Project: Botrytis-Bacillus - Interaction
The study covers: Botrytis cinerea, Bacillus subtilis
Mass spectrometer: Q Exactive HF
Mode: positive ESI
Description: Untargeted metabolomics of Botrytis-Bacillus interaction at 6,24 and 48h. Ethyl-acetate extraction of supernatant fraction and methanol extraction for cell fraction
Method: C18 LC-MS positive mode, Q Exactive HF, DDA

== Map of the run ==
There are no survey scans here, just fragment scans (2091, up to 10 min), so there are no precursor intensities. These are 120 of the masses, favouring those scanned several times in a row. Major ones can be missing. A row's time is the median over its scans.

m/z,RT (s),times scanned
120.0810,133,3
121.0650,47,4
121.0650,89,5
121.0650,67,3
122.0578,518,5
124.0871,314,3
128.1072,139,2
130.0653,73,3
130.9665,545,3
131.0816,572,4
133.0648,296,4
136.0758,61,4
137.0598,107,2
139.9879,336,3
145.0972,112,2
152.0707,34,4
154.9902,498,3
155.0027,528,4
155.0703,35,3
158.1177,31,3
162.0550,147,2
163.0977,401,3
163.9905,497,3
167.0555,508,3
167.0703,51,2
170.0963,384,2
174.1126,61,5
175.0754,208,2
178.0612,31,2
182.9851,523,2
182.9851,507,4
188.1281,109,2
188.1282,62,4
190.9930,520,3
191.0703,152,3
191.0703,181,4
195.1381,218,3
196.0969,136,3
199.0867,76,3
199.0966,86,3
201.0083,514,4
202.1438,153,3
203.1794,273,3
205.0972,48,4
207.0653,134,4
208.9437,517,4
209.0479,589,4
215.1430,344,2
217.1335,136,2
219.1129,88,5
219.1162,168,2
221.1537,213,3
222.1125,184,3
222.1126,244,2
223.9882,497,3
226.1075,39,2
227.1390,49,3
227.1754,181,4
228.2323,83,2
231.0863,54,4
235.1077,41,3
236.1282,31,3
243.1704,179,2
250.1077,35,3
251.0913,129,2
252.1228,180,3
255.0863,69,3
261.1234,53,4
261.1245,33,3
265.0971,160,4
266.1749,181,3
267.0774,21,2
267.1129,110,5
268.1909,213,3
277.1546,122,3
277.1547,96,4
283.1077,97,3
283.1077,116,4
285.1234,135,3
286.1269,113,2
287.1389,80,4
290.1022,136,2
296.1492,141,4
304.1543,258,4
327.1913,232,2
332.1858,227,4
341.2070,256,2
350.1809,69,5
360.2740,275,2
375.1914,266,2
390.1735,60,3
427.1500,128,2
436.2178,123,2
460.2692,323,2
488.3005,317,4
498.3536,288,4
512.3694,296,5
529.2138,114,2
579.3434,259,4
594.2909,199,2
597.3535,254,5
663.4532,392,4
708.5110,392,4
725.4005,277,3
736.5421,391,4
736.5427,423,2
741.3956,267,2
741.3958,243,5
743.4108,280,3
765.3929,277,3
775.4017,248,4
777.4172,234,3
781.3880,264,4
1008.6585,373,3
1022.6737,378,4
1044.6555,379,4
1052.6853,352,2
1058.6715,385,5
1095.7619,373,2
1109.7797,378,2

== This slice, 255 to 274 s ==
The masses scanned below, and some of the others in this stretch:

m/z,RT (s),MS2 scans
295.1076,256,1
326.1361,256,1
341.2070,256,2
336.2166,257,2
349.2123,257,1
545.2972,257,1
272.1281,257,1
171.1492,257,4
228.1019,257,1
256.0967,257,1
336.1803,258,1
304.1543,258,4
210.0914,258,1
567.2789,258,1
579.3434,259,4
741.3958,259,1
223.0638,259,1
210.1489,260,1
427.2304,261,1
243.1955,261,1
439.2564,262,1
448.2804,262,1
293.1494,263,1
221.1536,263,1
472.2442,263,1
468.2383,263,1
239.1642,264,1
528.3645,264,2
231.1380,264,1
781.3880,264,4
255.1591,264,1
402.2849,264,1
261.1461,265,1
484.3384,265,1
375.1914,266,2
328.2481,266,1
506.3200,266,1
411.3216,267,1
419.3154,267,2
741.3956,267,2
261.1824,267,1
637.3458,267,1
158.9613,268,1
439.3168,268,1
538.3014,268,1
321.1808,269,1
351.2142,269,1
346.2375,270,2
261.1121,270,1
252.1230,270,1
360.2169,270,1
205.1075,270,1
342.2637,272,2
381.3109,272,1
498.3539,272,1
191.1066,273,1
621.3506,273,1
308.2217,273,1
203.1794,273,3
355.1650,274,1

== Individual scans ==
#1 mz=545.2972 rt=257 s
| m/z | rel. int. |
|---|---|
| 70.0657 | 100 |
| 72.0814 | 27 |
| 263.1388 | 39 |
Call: Ion formula probably C28H41N4O7+. Confidence 0.86.
Peak assignments:
70.0657 C4H8N+
72.0814 C4H10N+
263.1388 C14H19N2O3+

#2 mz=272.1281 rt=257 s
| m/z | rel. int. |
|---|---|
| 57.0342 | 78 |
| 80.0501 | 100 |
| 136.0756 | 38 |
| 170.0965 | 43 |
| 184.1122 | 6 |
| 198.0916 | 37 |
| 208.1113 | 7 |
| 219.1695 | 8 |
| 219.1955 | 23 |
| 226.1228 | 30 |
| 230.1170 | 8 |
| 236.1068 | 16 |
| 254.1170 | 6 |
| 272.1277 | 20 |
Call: C16H18NO3+; most likely C16H17NO3 as [M+H]+. No structure assigned. Confidence 0.86.
Ranked candidates for C16H17NO3 [M+H]+:
CCC(=O)c1ccn(CC(C(=O)O)c2ccccc2)c1 (in silico), p=15%
something else, p=85%
Peak assignments:
57.0342 C3H5O+
80.0501 C5H6N+
136.0756 C8H10NO+
170.0965 C12H12N+
184.1122 C13H14N+ loss of C3H4O3
198.0916 C13H12NO+ loss of C3H6O2
226.1228 C15H16NO+ loss of CH2O2
230.1170 C14H16NO2+ loss of C2H2O
236.1068 C16H14NO+ loss of 2 H2O
272.1277 precursor

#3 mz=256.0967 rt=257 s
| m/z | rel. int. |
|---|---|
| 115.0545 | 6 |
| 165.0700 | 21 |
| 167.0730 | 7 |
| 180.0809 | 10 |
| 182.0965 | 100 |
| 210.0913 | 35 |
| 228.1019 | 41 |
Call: C15H14NO3+; most likely C15H13NO3 as [M+H]+. No structure assigned. Confidence 0.80.
Ranked candidates for C15H13NO3 [M+H]+:
O=Cc1ccc2n1C(Cc1ccccc1)C(=O)OC2, p=31%
something else, p=69%
Peak assignments:
115.0545 C9H7+
165.0700 C13H9+ loss of C2H5NO3
180.0809 C13H10N+ loss of C2H4O3
182.0965 C13H12N+ loss of C2H2O3
210.0913 C14H12NO+ loss of CH2O2
228.1019 C14H14NO2+ loss of CO

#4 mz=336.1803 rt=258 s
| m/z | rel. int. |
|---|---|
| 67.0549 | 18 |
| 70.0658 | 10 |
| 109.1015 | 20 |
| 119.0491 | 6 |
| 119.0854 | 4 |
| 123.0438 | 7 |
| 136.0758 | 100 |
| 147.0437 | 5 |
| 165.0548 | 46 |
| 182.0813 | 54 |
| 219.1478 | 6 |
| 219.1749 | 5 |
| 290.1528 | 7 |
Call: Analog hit: 3-hydroxynonanoyl tyrosine | CCCCCCC(O)CC(=O)NC(Cc1ccc(O)cc1)C(=O)O | [M+H]+ | delta -2.0157 | -H2. 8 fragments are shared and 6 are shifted. Ion C18H26NO5+, neutral C18H25NO5. Reads as two fewer hydrogens (one more ring or double bond). Treat the relationship as a lead only.
Peak assignments:
67.0549 C5H7+
109.1015 C8H13+
119.0491 C8H7O+
119.0854 C9H11+
123.0438 C7H7O2+
136.0758 C8H10NO+
147.0437 C9H7O2+
165.0548 C9H9O3+
182.0813 C9H12NO3+

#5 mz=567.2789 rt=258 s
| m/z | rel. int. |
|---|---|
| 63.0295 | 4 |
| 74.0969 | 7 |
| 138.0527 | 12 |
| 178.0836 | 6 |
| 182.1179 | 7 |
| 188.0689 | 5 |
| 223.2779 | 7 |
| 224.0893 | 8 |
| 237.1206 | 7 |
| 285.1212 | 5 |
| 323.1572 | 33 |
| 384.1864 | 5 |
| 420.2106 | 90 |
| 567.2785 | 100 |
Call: C28H40N4NaO7+; most likely C28H40N4O7 as [M+Na]+. No structure assigned. Confidence 0.97.
Peak assignments:
74.0969 C4H12N+
138.0527 C5H9NNaO2+
178.0836 C8H13NNaO2+
182.1179 C10H16NO2+
188.0689 C9H11NNaO2+
224.0893 C9H15NNaO4+
285.1212 C14H18N2NaO3+
420.2106 C19H31N3NaO6+
567.2785 precursor

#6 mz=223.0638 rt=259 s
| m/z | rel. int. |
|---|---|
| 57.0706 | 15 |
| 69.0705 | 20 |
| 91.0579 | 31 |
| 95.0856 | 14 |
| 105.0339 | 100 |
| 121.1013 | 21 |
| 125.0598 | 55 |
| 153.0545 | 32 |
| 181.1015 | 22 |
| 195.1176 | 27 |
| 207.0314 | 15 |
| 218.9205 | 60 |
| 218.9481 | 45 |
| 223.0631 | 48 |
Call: Small ions: 95.0856 C7H11+, 69.0705 C5H9+. Formula: undetermined. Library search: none.

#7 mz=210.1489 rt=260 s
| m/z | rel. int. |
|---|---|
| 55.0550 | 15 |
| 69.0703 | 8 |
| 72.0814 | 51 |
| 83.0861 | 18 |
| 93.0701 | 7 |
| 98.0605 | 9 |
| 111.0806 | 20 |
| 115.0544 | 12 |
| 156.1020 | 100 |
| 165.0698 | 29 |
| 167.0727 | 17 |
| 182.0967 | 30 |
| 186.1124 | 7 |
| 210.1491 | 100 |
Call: The ion is C12H20NO2+. Confidence 0.99.
Peak assignments:
55.0550 C4H7+
69.0703 C5H9+
72.0814 C4H10N+
83.0861 C6H11+
93.0701 C7H9+
98.0605 C5H8NO+
111.0806 C7H11O+ loss of C5H9NO
115.0544 C9H7+
156.1020 C8H14NO2+ loss of C4H6
210.1491 precursor

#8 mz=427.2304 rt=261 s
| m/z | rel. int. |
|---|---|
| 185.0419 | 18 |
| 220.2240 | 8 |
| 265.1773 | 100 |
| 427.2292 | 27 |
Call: C20H36NaO8+; most likely C20H36O8 as [M+Na]+. No structure assigned. Confidence 0.97.
Peak assignments:
185.0419 C6H10NaO5+
265.1773 C14H26NaO3+
427.2292 precursor

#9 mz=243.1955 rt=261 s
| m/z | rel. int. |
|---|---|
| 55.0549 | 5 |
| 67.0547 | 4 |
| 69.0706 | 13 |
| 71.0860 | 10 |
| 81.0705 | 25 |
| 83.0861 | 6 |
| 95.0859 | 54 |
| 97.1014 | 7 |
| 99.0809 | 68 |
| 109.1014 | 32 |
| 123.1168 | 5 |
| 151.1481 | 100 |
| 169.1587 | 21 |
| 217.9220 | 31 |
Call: The ion is C14H27O3+. Confidence 0.99.
Peak assignments:
55.0549 C4H7+
67.0547 C5H7+
69.0706 C5H9+
71.0860 C5H11+
81.0705 C6H9+
83.0861 C6H11+
95.0859 C7H11+
97.1014 C7H13+
99.0809 C6H11O+
109.1014 C8H13+
123.1168 C9H15+
151.1481 C11H19+ loss of C3H8O3
169.1587 C11H21O+ loss of C3H6O2

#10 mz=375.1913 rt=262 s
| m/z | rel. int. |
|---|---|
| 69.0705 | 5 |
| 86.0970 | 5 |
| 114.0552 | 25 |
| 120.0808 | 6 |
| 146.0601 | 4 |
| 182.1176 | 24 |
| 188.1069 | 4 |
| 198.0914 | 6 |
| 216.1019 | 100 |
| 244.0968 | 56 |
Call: C20H27N2O5+; most likely C20H26N2O5 as [M+H]+. No structure assigned. Confidence 0.82. Likely class: Carboxylic acids and derivatives.
Peak assignments:
69.0705 C5H9+
86.0970 C5H12N+
114.0552 C5H8NO2+
120.0808 C8H10N+
146.0601 C9H8NO+
182.1176 C10H16NO2+
188.1069 C12H14NO+
198.0914 C13H12NO+
216.1019 C13H14NO2+
244.0968 C14H14NO3+

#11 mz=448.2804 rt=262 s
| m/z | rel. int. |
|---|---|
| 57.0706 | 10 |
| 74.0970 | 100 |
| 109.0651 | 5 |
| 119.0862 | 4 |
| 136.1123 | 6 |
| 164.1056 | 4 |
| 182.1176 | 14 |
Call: Small ions: 136.1123 C9H14N+, 109.0651 C7H9O+, 74.0970 C4H12N+, 57.0706 C4H9+. Formula: undetermined. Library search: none.

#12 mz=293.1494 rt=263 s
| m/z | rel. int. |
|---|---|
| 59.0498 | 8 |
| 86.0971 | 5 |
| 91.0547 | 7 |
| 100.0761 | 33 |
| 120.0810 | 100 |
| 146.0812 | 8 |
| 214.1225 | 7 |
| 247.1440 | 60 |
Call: C15H21N2O4+; most likely C15H20N2O4 as [M+H]+. No structure assigned. Confidence 0.98.
Ranked candidates for C15H20N2O4 [M+H]+:
CC(C)CC(=NO)C(=O)NC(Cc1ccccc1)C(=O)O, p=21%
something else, p=79%
Peak assignments:
59.0498 C3H7O+
86.0971 C5H12N+
91.0547 C7H7+
100.0761 C5H10NO+
120.0810 C8H10N+
146.0812 C6H12NO3+
214.1225 C14H16NO+ loss of CH5NO3
247.1440 C14H19N2O2+ loss of CH2O2

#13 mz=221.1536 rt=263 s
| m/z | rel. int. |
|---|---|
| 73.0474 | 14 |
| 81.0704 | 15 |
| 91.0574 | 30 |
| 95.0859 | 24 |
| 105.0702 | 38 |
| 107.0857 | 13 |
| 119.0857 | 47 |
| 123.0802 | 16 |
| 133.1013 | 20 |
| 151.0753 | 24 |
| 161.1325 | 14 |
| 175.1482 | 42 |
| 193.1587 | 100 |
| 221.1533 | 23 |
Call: The ion is C14H21O2+. Confidence 1.00.
Peak assignments:
81.0704 C6H9+
95.0859 C7H11+
105.0702 C8H9+
107.0857 C8H11+
119.0857 C9H11+
123.0802 C8H11O+ loss of C6H10O
133.1013 C10H13+ loss of C4H8O2
151.0753 C9H11O2+ loss of C5H10
161.1325 C12H17+ loss of C2H4O2
175.1482 C13H19+ loss of CH2O2
193.1587 C13H21O+ loss of CO
221.1533 precursor

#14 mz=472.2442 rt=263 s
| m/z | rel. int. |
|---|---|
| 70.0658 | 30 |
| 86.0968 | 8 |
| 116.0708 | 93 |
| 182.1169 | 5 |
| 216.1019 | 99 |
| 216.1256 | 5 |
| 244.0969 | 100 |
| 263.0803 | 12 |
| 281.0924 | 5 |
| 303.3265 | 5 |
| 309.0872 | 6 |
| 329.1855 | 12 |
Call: Ion formula probably C25H34N3O6+. Confidence 0.51.
Peak assignments:
70.0658 C4H8N+
86.0968 C5H12N+
116.0708 C5H10NO2+
182.1169 C10H16NO2+
216.1019 C13H14NO2+
244.0969 C14H14NO3+
263.0803 C13H13NO5+•
281.0924 C16H13N2O3+
329.1855 C19H25N2O3+

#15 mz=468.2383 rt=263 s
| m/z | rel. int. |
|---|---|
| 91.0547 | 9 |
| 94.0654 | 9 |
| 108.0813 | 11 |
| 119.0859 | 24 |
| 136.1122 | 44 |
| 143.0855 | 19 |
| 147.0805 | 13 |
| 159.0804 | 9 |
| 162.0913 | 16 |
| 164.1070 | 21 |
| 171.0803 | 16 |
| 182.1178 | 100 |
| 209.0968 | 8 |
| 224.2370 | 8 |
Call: Candidate ion formulas, none certain: C27H34NO6+ 0.85. Under C27H34NO6+: peaks explained: 209.0968 C15H13O+, 182.1178 C10H16NO2+, 171.0803 C12H11O+, 164.1070 C10H14NO+, 162.0913 C10H12NO+, 159.0804 C11H11O+, 147.0805 C10H11O+, 143.0855 C11H11+, 136.1122 C9H14N+, 119.0859 C9H11+, 108.0813 C7H10N+, 94.0654 C6H8N+, 91.0547 C7H7+. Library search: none.

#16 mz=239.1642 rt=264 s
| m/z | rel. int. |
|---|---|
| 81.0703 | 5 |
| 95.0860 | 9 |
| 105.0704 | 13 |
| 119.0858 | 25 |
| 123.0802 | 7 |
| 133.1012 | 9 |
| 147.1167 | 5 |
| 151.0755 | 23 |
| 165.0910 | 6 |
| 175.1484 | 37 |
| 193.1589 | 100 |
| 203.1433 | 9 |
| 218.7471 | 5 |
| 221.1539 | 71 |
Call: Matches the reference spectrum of 3,4-Dimethyl-5-pentyl-2-furanpropanoic acid. Formula C14H22O3, ion [M+H]+, structure CCCCCc1oc(CCC(=O)O)c(C)c1C.
Peak assignments:
81.0703 C6H9+
95.0860 C7H11+
105.0704 C8H9+
119.0858 C9H11+
123.0802 C8H11O+
133.1012 C10H13+
147.1167 C11H15+ loss of C3H8O3
151.0755 C9H11O2+ loss of C5H12O
165.0910 C10H13O2+ loss of C4H10O
175.1484 C13H19+ loss of CH2O2 + H2O
193.1589 C13H21O+ loss of CH2O2
203.1433 C14H19O+ loss of 2 H2O
221.1539 C14H21O2+ loss of H2O

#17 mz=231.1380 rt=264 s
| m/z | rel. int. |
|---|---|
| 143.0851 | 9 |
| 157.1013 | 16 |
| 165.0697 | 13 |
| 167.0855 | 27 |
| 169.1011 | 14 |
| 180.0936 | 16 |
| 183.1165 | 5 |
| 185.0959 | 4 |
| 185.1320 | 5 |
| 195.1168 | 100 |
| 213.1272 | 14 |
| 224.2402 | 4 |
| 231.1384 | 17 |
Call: The ion is C15H19O2+. Confidence 0.99.
Peak assignments:
143.0851 C11H11+ loss of C4H8O2
157.1013 C12H13+ loss of C3H6O2
165.0697 C13H9+
167.0855 C13H11+
169.1011 C13H13+ loss of C2H6O2
180.0936 C14H12+•
183.1165 C14H15+ loss of CH4O2
185.0959 C13H13O+ loss of C2H6O
185.1320 C14H17+ loss of CH2O2
195.1168 C15H15+ loss of 2 H2O
213.1272 C15H17O+ loss of H2O
231.1384 precursor

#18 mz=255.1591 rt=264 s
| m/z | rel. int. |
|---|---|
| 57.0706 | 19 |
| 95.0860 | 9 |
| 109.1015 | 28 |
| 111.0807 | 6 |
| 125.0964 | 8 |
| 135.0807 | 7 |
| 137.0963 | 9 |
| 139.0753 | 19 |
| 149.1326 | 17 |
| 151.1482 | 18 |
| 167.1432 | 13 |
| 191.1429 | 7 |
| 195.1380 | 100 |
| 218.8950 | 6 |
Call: The ion is C14H23O4+. Confidence 0.99.
Peak assignments:
57.0706 C4H9+
95.0860 C7H11+
109.1015 C8H13+
111.0807 C7H11O+
125.0964 C8H13O+
135.0807 C9H11O+
137.0963 C9H13O+
139.0753 C8H11O2+
149.1326 C11H17+
151.1482 C11H19+
167.1432 C11H19O+ loss of C3H4O3
191.1429 C13H19O+ loss of CH2O2 + H2O
195.1380 C12H19O2+ loss of C2H4O2

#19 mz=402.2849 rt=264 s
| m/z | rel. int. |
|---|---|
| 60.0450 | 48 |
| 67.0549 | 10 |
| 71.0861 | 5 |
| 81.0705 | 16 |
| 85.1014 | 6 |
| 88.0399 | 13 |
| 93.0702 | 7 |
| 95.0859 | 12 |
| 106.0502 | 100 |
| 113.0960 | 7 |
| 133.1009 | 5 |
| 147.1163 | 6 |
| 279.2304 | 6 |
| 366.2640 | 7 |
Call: C21H40NO6+; most likely C21H39NO6 as [M+H]+. No structure assigned. Confidence 0.70.
Peak assignments:
60.0450 C2H6NO+
67.0549 C5H7+
71.0861 C5H11+
81.0705 C6H9+
85.1014 C6H13+
88.0399 C3H6NO2+
93.0702 C7H9+
95.0859 C7H11+
106.0502 C3H8NO3+
113.0960 C7H13O+
133.1009 C10H13+
147.1163 C11H15+
366.2640 C21H36NO4+ loss of 2 H2O

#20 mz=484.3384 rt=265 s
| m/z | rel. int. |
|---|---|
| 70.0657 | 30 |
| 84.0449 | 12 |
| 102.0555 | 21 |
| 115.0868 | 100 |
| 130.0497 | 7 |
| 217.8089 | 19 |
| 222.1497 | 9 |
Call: Ion formula probably C25H46N3O6+. Confidence 0.78.
Peak assignments:
70.0657 C4H8N+
84.0449 C4H6NO+
102.0555 C4H8NO2+
115.0868 C5H11N2O+
130.0497 C5H8NO3+
222.1497 C13H20NO2+

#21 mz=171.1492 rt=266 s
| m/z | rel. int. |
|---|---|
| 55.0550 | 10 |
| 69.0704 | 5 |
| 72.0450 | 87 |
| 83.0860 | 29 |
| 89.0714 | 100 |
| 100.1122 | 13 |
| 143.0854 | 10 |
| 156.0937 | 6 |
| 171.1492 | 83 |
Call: C9H19N2O+; most likely C9H18N2O as [M+H]+. No structure assigned. Confidence 0.89.
Ranked candidates for C9H18N2O [M+H]+:
3-Cyclohexyl-1,1-dimethylurea, CN(C)C(=O)NC1CCCCC1, p=28%
something else, p=72%
Peak assignments:
55.0550 C4H7+
69.0704 C5H9+
72.0450 C3H6NO+ loss of C6H13N
83.0860 C6H11+ loss of C3H8N2O
89.0714 C3H9N2O+ loss of C6H10
100.1122 C6H14N+ loss of C3H5NO
171.1492 precursor

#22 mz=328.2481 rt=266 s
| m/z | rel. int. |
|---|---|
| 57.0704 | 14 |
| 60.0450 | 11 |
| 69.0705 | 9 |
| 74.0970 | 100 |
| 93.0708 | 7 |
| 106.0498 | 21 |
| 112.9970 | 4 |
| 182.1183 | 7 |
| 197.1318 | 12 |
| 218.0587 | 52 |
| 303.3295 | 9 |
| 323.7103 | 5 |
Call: Tentatively the lipid FA 15:1 amide of serine (C18H33NO4, [M+H]+). Confidence 0.54.
Peak assignments:
57.0704 C4H9+
60.0450 C2H6NO+
69.0705 C5H9+
74.0970 C4H12N+
93.0708 C7H9+
106.0498 C3H8NO3+
182.1183 C10H16NO2+

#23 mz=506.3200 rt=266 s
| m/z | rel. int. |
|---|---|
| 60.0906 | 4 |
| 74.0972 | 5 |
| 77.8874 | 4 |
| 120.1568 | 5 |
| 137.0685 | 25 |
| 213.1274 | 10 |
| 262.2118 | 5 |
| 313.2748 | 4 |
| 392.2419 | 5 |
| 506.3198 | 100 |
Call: Ion formula probably C25H45N3NaO6+. This ion alone may not settle the call. Confidence 0.77.
Peak assignments:
74.0972 C4H12N+
137.0685 C5H10N2NaO+
213.1274 C15H17O+
313.2748 C19H37O3+
392.2419 C20H35NNaO5+
506.3198 precursor

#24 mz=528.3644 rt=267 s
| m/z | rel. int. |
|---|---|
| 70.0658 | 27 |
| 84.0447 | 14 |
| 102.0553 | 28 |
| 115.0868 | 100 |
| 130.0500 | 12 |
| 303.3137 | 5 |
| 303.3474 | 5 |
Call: C27H50N3O7+; most likely C27H49N3O7 as [M+H]+. No structure assigned. Confidence 0.86.
Peak assignments:
70.0658 C4H8N+
84.0447 C4H6NO+
102.0553 C4H8NO2+
115.0868 C5H11N2O+
130.0500 C5H8NO3+

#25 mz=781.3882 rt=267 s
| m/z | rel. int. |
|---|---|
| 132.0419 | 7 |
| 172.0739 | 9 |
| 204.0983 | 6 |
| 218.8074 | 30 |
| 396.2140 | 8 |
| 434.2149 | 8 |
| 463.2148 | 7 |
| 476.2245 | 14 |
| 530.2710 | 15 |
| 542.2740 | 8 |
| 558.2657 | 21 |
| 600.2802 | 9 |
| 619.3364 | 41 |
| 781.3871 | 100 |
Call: Mass differences fit C6H10O5 to 619.3364. Formula: undetermined. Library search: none.

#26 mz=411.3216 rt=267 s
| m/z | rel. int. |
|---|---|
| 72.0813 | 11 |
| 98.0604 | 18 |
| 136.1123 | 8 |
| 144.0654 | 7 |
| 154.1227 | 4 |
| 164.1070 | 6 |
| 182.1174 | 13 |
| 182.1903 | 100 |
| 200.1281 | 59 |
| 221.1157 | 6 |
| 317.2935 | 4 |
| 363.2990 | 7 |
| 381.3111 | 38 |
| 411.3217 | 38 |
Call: The ion is C23H43N2O4+. Confidence 0.97.
Peak assignments:
72.0813 C4H10N+
98.0604 C5H8NO+
136.1123 C9H14N+
144.0654 C6H10NO3+
154.1227 C9H16NO+
164.1070 C10H14NO+
182.1174 C10H16NO2+
182.1903 C12H24N+
200.1281 C10H18NO3+
381.3111 C22H41N2O3+ loss of CH2O
411.3217 precursor

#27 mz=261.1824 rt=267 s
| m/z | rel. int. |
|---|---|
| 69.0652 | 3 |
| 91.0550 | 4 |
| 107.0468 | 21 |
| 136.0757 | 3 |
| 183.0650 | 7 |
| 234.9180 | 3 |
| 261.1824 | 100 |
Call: Ion formula probably C15H26NaO2+. Confidence 0.75.
Ranked candidates for C15H26O2 [M+Na]+:
propan-2-yl 2-(4-tert-butylcyclohexen-1-yl)acetate, CC(C)OC(=O)CC1=CCC(C(C)(C)C)CC1, p=10%
[(5Z,7E)-dodeca-5,7-dienyl] propanoate, CCCCC=CC=CCCCCOC(=O)CC, p=3%
something else, p=87%
Peak assignments:
91.0550 C7H7+
107.0468 C5H8NaO+
261.1824 precursor

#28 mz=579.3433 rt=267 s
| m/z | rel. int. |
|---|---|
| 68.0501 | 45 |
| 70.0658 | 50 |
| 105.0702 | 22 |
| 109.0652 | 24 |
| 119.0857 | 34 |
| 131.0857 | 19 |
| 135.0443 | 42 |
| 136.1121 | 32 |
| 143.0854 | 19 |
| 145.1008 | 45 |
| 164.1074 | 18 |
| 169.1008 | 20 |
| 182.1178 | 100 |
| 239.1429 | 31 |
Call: Ion formula probably C34H47N2O6+. Confidence 0.81.
Peak assignments:
68.0501 C4H6N+
70.0658 C4H8N+
105.0702 C8H9+
109.0652 C7H9O+
119.0857 C9H11+
131.0857 C10H11+
135.0443 C8H7O2+
136.1121 C9H14N+
143.0854 C11H11+
145.1008 C11H13+
164.1074 C10H14NO+
169.1008 C13H13+
182.1178 C10H16NO2+
239.1429 C17H19O+

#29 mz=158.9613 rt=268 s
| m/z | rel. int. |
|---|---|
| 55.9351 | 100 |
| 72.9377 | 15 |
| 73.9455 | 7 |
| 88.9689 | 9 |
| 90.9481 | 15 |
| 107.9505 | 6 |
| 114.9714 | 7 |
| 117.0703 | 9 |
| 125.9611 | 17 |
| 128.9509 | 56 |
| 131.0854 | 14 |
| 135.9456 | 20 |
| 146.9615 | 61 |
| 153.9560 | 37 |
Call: Likely salt cluster ion. Confidence 0.80.

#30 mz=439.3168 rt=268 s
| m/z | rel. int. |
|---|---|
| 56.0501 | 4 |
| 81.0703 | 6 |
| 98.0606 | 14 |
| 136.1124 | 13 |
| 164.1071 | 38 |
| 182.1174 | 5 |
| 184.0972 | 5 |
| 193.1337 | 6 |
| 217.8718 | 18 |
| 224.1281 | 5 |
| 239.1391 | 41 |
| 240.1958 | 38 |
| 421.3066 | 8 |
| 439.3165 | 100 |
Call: The ion is C24H43N2O5+. Confidence 0.99.
Peak assignments:
56.0501 C3H6N+
81.0703 C6H9+
98.0606 C5H8NO+
136.1124 C9H14N+
164.1071 C10H14NO+
182.1174 C10H16NO2+
184.0972 C9H14NO3+
193.1337 C11H17N2O+
224.1281 C12H18NO3+
239.1391 C12H19N2O3+
240.1958 C14H26NO2+
421.3066 C24H41N2O4+ loss of H2O
439.3165 precursor

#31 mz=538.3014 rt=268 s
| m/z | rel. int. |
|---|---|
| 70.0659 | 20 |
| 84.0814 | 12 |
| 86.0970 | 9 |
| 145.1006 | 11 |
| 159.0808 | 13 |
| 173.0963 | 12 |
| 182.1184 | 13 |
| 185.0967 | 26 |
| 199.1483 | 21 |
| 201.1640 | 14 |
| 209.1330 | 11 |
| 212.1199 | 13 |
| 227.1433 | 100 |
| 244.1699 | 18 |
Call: Candidate ion formulas, none certain: C28H44NO9+ 0.73. Under C28H44NO9+: fragments: 244.1699 C16H22NO+, 227.1433 C16H19O+, 209.1330 C16H17+, 201.1640 C15H21+, 199.1483 C15H19+, 185.0967 C13H13O+, 182.1184 C10H16NO2+, 173.0963 C12H13O+, 159.0808 C11H11O+, 145.1006 C11H13+. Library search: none.

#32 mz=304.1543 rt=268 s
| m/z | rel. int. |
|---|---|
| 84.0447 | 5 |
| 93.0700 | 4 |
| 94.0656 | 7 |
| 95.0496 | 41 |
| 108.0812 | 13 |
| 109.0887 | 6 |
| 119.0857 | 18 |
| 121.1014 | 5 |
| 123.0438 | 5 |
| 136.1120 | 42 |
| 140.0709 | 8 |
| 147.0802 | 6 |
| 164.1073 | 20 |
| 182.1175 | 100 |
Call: The ion is C17H22NO4+. Confidence 1.00.
Peak assignments:
84.0447 C4H6NO+
93.0700 C7H9+
94.0656 C6H8N+
95.0496 C6H7O+
108.0812 C7H10N+
119.0857 C9H11+
121.1014 C9H13+
123.0438 C7H7O2+
136.1120 C9H14N+
140.0709 C7H10NO2+
147.0802 C10H11O+
164.1073 C10H14NO+
182.1175 C10H16NO2+

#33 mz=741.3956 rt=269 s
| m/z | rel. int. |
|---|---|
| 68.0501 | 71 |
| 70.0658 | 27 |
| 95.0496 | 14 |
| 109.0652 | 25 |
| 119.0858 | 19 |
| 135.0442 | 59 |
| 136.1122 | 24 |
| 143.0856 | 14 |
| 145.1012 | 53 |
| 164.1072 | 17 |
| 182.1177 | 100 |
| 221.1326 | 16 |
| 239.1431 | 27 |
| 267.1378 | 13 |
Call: Small ions: 164.1072 C10H14NO+, 145.1012 C11H13+, 143.0856 C11H11+, 136.1122 C9H14N+, 119.0858 C9H11+, 109.0652 C7H9O+, 95.0496 C6H7O+, 70.0658 C4H8N+, 68.0501 C4H6N+. Commonly read as 70.0658 (proline immonium), though other structures fit. Candidate ion formulas, none certain: C40H57N2O11+ 0.21. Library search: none.

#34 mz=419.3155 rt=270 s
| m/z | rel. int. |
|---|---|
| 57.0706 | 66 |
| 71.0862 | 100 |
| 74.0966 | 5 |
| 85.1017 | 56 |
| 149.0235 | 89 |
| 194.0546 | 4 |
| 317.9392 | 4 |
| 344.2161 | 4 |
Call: C26H43O4+; most likely C26H42O4 as [M+H]+. No structure assigned. Confidence 0.97.
Peak assignments:
57.0706 C4H9+
71.0862 C5H11+
85.1017 C6H13+
149.0235 C8H5O3+

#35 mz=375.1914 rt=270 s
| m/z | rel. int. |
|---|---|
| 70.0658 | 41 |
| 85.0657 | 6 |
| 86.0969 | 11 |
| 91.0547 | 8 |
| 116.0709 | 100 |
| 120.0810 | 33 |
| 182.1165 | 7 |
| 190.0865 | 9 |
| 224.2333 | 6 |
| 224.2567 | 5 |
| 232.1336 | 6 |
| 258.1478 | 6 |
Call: C20H27N2O5+; most likely C20H26N2O5 as [M+H]+. No structure assigned. Confidence 0.97.
Ranked candidates for C20H26N2O5 [M+H]+:
CC(C)CC(=O)C(=O)NC(Cc1ccccc1)C(=O)N1CCCC1C(=O)O (in silico), p=11%
CCC(C)C(=O)C(=O)NC(Cc1ccccc1)C(=O)N1CCCC1C(=O)O (in silico), p=8%
something else, p=81%
Peak assignments:
70.0658 C4H8N+
85.0657 C5H9O+
86.0969 C5H12N+
91.0547 C7H7+
116.0709 C5H10NO2+
120.0810 C8H10N+
190.0865 C11H12NO2+
232.1336 C14H18NO2+

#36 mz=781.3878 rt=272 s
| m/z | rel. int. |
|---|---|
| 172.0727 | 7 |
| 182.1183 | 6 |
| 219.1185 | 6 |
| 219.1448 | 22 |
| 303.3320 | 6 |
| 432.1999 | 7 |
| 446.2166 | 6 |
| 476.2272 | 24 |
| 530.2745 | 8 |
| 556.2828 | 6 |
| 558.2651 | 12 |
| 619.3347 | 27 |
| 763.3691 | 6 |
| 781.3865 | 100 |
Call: Mass differences fit C6H10O5 to 619.3347. Formula: undetermined. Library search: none.

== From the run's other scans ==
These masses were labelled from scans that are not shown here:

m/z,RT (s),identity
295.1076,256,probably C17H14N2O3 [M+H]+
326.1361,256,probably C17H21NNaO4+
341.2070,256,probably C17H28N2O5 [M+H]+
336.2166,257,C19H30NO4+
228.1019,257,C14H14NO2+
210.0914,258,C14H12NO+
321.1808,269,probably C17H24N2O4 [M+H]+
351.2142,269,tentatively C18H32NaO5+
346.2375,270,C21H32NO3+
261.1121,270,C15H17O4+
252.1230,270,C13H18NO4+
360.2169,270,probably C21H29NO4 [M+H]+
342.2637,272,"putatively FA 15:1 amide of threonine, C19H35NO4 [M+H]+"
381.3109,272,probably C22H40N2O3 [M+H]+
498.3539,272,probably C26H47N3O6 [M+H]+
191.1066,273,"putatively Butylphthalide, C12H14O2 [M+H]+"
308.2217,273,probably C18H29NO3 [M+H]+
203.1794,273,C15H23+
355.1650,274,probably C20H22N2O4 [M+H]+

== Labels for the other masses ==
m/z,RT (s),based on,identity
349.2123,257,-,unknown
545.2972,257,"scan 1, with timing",probably [M+H]+ of the molecule that gives 567.2789 (C28H40N4O7)
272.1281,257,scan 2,probably C16H17NO3 [M+H]+
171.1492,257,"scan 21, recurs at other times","probably C9H18N2O [M+H]+ (perhaps background, or a peak's tail)"
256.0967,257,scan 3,probably C15H13NO3 [M+H]+
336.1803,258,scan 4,probably C18H25NO5 [M+H]+
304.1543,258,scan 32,C17H22NO4+
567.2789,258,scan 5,probably C28H40N4O7 [M+Na]+
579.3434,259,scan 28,tentatively C34H47N2O6+
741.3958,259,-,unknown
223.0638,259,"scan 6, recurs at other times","unknown (perhaps background, or a peak's tail)"
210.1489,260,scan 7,C12H20NO2+
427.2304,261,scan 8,probably C20H36O8 [M+Na]+
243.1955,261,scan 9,C14H27O3+
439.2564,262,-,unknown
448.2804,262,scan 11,unknown
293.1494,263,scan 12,probably C15H20N2O4 [M+H]+
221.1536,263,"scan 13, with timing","probably [M+H-H2O]+ of the molecule that gives 239.1642 (putatively 3,4-Dimethyl-5-pentyl-2-furanpropanoic acid)"
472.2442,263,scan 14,tentatively C25H34N3O6+
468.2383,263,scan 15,unknown
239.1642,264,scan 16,"putatively 3,4-Dimethyl-5-pentyl-2-furanpropanoic acid, C14H22O3 [M+H]+"
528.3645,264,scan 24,probably C27H49N3O7 [M+H]+
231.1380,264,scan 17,C15H19O2+
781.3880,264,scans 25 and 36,unknown
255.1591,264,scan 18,C14H23O4+
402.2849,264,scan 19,probably C21H39NO6 [M+H]+
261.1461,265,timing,"probably [M+Na]+ of the molecule that gives 239.1642 (putatively 3,4-Dimethyl-5-pentyl-2-furanpropanoic acid)"
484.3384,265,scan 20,tentatively C25H46N3O6+
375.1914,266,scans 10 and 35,probably C20H26N2O5 [M+H]+
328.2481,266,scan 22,"tentatively FA 15:1 amide of serine, C18H33NO4 [M+H]+"
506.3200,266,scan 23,tentatively C25H45N3NaO6+
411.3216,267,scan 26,C23H43N2O4+
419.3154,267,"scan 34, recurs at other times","probably C26H42O4 [M+H]+ (perhaps background, or a peak's tail)"
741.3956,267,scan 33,unknown
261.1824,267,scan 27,tentatively C15H26NaO2+
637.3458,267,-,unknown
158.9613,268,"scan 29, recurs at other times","probably a salt cluster ion (perhaps background, or a peak's tail)"
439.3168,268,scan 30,C24H43N2O5+
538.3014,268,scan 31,unknown
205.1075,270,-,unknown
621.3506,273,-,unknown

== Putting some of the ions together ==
- At 258 s, 2 masses probably come from one molecule, C28H40N4O7: 567.2789 [M+Na]+ and 545.2972 [M+H]+.
- At 264 s, 3 masses probably come from one molecule, putatively 3,4-Dimethyl-5-pentyl-2-furanpropanoic acid (C14H22O3): 239.1642 [M+H]+, 261.1461 [M+Na]+ and 221.1536 [M+H-H2O]+.